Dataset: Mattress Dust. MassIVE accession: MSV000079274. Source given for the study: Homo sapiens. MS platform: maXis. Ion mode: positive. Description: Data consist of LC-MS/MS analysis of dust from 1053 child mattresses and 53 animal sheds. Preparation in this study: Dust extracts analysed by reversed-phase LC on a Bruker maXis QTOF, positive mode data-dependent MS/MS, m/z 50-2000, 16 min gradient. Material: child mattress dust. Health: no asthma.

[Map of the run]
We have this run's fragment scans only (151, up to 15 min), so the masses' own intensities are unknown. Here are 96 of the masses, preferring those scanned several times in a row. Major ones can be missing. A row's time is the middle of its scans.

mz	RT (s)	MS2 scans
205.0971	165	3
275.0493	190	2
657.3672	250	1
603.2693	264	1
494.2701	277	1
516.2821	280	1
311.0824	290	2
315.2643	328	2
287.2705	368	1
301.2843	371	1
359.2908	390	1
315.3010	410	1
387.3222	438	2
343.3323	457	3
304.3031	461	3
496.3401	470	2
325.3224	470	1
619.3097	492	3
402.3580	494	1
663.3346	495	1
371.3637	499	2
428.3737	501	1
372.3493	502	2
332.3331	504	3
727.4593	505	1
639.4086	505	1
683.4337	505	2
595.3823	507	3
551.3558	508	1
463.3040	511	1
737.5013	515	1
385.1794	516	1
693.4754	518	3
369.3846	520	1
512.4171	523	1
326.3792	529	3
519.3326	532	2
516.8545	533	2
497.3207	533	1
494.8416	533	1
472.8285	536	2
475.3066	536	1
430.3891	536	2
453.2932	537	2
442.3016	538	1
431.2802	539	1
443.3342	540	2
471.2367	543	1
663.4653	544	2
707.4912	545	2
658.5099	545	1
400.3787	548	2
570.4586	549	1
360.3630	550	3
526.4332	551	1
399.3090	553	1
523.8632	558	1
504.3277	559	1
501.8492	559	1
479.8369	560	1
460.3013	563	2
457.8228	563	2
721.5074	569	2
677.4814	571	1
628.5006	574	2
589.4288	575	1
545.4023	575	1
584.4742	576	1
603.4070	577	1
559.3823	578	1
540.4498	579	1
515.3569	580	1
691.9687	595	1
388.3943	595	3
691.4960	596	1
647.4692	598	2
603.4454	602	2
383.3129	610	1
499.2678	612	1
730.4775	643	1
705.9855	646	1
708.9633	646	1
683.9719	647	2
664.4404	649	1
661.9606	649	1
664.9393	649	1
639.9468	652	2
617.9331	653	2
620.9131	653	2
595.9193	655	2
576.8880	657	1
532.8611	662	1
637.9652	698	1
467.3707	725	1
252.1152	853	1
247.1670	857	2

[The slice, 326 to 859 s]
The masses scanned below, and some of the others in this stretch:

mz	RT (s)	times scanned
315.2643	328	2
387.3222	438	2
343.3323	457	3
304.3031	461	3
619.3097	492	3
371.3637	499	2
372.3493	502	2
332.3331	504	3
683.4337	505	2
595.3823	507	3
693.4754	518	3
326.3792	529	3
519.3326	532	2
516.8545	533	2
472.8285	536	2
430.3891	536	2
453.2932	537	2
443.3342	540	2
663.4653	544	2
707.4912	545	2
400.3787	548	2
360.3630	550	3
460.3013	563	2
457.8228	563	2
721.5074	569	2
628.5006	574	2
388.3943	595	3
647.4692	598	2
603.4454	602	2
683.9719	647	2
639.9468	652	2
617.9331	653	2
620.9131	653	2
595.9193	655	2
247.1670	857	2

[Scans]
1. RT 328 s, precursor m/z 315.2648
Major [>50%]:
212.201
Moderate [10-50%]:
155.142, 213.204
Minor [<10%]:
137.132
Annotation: Tentatively 2-[3-(decanoylamino)propyl-dimethylazaniumyl]acetate, CCCCCCCCCC(=O)NCCC[N+](C)(C)CC(=O)[O-] (C17H34N2O3, [M+H]+).
Assigned peaks: m/z 212.201 C13H26NO+ loss of C4H9NO2; m/z 155.142 C10H19O+ loss of C7H16N2O2
Chance of each structure for C17H34N2O3 [M+H]+: 2-[3-(decanoylamino)propyl-dimethylazaniumyl]acetate, CCCCCCCCCC(=O)NCCC[N+](C)(C)CC(=O)[O-], p=0.54; something else, p=0.46

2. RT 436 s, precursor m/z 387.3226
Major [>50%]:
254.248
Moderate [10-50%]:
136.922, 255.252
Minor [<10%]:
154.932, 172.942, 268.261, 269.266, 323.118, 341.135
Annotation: Best ion formula, uncertain: C21H43N2O4+.
Assigned peaks: m/z 254.248 C16H32NO+ loss of C5H11NO3
Chance of each structure for C21H42N2O4 [M+H]+: CCCCCCCCCCCCCC(=O)NCCN(CCO)CCC(=O)O, p=0.36; CCCCCCCCCCCCCC(=O)NCCN(CCO)C(C)C(=O)O, p=0.10; something else, p=0.54

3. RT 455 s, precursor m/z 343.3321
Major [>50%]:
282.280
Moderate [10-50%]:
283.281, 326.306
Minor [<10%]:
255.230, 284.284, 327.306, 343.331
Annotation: Likely formula C20H42N2O2 ([M+H]+, ion C20H43N2O2+).
Assigned peaks: m/z 343.331 C20H43N2O2+ (precursor); m/z 326.306 C20H40NO2+ loss of NH3; m/z 282.280 C18H36NO+ loss of C2H7NO

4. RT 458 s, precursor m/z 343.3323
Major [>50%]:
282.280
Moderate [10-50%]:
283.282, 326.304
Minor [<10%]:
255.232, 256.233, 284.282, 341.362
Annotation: Likely formula C20H42N2O2 ([M+H]+, ion C20H43N2O2+).
Assigned peaks: m/z 326.304 C20H40NO2+ loss of NH3; m/z 282.280 C18H36NO+ loss of C2H7NO; m/z 255.232 C16H31O2+ loss of C4H12N2

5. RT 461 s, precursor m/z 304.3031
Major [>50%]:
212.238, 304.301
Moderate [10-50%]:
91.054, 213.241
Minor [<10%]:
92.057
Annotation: Best ion formula, uncertain: C21H38N+.
Assigned peaks: m/z 304.301 C21H38N+ (precursor); m/z 212.238 C14H30N+ loss of C7H8; m/z 91.054 C7H7+

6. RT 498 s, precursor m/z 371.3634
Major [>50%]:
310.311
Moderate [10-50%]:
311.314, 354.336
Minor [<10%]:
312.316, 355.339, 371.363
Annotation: Likely formula C22H46N2O2 ([M+H]+, ion C22H47N2O2+).
Assigned peaks: m/z 371.363 C22H47N2O2+ (precursor); m/z 354.336 C22H44NO2+ loss of NH3; m/z 310.311 C20H40NO+ loss of C2H7NO

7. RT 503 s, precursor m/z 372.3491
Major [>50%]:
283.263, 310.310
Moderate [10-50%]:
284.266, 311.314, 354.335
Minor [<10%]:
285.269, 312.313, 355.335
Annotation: Likely formula C22H45NO3 ([M+H]+, ion C22H46NO3+).
Assigned peaks: m/z 354.335 C22H44NO2+ loss of H2O; m/z 310.310 C20H40NO+ loss of C2H6O2; m/z 283.263 C18H35O2+ loss of C4H11NO
Chance of each structure for C22H46NO3 [M]+: 2-hexadecanoyloxyethyl-(2-hydroxyethyl)-dimethylazanium, CCCCCCCCCCCCCCCC(=O)OCC[N+](C)(C)CCO, p=0.11; something else, p=0.89

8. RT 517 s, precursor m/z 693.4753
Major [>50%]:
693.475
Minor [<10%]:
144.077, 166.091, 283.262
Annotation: Likely formula C34H70O12 ([M+Na]+, ion C34H70NaO12+). Class: Organooxygen compounds. Another ion of the same compound would help confirm this.
Assigned peaks: m/z 693.475 C34H70NaO12+ (precursor); m/z 283.262 C18H35O2+

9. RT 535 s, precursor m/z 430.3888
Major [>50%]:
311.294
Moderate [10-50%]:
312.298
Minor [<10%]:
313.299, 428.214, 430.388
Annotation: Tentatively bis(2-hydroxyethyl)-methyl-(2-octadecanoyloxyethyl)azanium, CCCCCCCCCCCCCCCCCC(=O)OCC[N+](C)(CCO)CCO or a related isomer (C25H52NO4, [M]+).
Assigned peaks: m/z 430.388 C25H52NO4+ (precursor); m/z 311.294 C20H39O2+ loss of C5H13NO2

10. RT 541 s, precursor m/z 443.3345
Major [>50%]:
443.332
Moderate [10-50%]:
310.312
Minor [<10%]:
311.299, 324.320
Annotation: The ion is C23H48NaO6+. Another ion of the same compound would help confirm this.

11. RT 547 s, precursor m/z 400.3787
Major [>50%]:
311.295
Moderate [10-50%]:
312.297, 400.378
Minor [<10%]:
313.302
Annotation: Tentatively 2-hydroxyethyl-dimethyl-(2-octadecanoyloxyethyl)azanium, CCCCCCCCCCCCCCCCCC(=O)OCC[N+](C)(C)CCO or a related isomer (C24H50NO3, [M]+).
Assigned peaks: m/z 400.378 C24H50NO3+ (precursor); m/z 311.295 C20H39O2+ loss of C4H11NO

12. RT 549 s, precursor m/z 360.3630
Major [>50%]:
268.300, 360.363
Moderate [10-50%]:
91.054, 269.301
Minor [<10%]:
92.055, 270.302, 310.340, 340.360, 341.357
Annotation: Likely Cetalkonium, CCCCCCCCCCCCCCCC[N+](C)(C)Cc1ccccc1 or a close isomer (C25H46N, [M]+).
Assigned peaks: m/z 360.363 C25H46N+ (precursor); m/z 268.300 C18H38N+ loss of C7H8; m/z 91.054 C7H7+

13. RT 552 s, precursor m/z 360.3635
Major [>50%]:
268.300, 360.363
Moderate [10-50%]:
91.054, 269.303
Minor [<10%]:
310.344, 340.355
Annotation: Likely Cetalkonium, CCCCCCCCCCCCCCCC[N+](C)(C)Cc1ccccc1 or a close isomer (C25H46N, [M]+).
Assigned peaks: m/z 360.363 C25H46N+ (precursor); m/z 310.344 C21H44N+ loss of C4H2; m/z 268.300 C18H38N+ loss of C7H8; m/z 91.054 C7H7+

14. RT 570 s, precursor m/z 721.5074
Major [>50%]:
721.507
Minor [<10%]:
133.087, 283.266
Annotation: Likely formula C36H74O12 ([M+Na]+, ion C36H74NaO12+). Class: Organooxygen compounds. Another ion of the same compound would help confirm this.
Assigned peaks: m/z 721.507 C36H74NaO12+ (precursor); m/z 283.266 C18H35O2+; m/z 133.087 C6H13O3+

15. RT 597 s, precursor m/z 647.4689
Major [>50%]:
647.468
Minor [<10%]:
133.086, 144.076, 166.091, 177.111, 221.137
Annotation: Likely formula C33H68O10 ([M+Na]+, ion C33H68NaO10+). A better scan would help confirm this.
Assigned peaks: m/z 647.468 C33H68NaO10+ (precursor); m/z 221.137 C10H21O5+; m/z 133.086 C6H13O3+
Chance of each structure for C33H68O10 [M+Na]+: CCCCCCCCCCCCCCCOCCOCCOCCOCCOCCOCCOCCOCCOCCO, p=0.17; CCCCCCCCCCCCOCC(C)OCC(C)OCC(C)OCCOCCOCCOCCOCCOCCO, p=0.07; CCCCCCCCCCCCCOCCOCCOCCOCCOCCOCCOCCOCCOCCOCC, p=0.06; something else, p=0.70

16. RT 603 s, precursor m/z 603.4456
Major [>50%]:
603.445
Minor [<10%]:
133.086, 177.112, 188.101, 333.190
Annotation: Likely formula C31H64O9 ([M+Na]+, ion C31H64NaO9+). A better scan would help confirm this.
Assigned peaks: m/z 603.445 C31H64NaO9+ (precursor); m/z 333.190 C14H30NaO7+
Chance of each structure for C31H64O9 [M+Na]+: CCCCCCCCCCCCCCCOCCOCCOCCOCCOCCOCCOCCOCCO, p=0.20; CCCCCCCCCCCCCOCCOCCOCCOCCOCCOCCOCCOCCOCC, p=0.12; CCCCCCCCCCCCOCC(C)OCC(C)OCC(C)OCCOCCOCCOCCOCCO, p=0.03; something else, p=0.65

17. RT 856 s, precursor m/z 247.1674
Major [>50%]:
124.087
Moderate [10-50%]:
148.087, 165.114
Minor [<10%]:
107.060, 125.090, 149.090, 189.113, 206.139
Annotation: Best ion formula, uncertain: C12H19N6+.
Assigned peaks: m/z 189.113 C10H13N4+ loss of C2H6N2; m/z 165.114 C8H13N4+ loss of C4H6N2; m/z 148.087 C8H10N3+ loss of C4H9N3; m/z 124.087 C6H10N3+ loss of C6H9N3; m/z 107.060 C6H7N2+ loss of C6H12N4

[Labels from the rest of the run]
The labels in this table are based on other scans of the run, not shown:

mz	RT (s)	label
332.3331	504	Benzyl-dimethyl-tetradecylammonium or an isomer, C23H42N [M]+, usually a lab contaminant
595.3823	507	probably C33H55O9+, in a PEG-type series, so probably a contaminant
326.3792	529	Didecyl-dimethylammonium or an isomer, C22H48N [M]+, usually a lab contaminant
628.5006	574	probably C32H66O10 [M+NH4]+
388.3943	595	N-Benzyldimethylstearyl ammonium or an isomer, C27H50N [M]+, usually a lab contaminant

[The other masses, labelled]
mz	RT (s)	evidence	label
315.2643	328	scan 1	tentatively 2-[3-(decanoylamino)propyl-dimethylazaniumyl]acetate, C17H34N2O3 [M+H]+, usually a lab contaminant
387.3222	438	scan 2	tentatively C21H43N2O4+
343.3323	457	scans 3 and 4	probably C20H42N2O2 [M+H]+
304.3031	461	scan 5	tentatively C21H38N+
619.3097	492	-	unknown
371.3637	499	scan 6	probably C22H46N2O2 [M+H]+
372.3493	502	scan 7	probably C22H45NO3 [M+H]+
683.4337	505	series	probably a PEG-type polymer or detergent, one of a series 44.026 Da apart in neutral mass
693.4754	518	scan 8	probably C34H70O12 [M+Na]+
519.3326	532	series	probably a PEG-type polymer or detergent, one of a series 44.026 Da apart in neutral mass
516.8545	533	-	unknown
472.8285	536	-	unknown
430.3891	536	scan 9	tentatively bis(2-hydroxyethyl)-methyl-(2-octadecanoyloxyethyl)azanium or an isomer, C25H52NO4 [M]+, usually a lab contaminant
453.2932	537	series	probably a PEG-type polymer or detergent, one of a series 44.026 Da apart in neutral mass
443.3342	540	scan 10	probably C23H48NaO6+
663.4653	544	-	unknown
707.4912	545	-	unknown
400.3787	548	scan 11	tentatively 2-hydroxyethyl-dimethyl-(2-octadecanoyloxyethyl)azanium or an isomer, C24H50NO3 [M]+, usually a lab contaminant
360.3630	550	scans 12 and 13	likely Cetalkonium or an isomer, C25H46N [M]+, usually a lab contaminant
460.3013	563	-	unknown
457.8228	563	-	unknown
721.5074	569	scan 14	probably C36H74O12 [M+Na]+
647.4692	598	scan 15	probably C33H68O10 [M+Na]+
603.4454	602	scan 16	probably C31H64O9 [M+Na]+
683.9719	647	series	probably a PEG-type polymer or detergent, one of a series 44.026 Da apart in neutral mass
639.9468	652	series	probably a PEG-type polymer or detergent, one of a series 44.026 Da apart in neutral mass
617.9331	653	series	probably a PEG-type polymer or detergent, one of a series 44.026 Da apart in neutral mass
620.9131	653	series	probably a PEG-type polymer or detergent, one of a series 44.026 Da apart in neutral mass
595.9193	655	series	probably a PEG-type polymer or detergent, one of a series 44.026 Da apart in neutral mass
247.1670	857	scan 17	tentatively C12H19N6+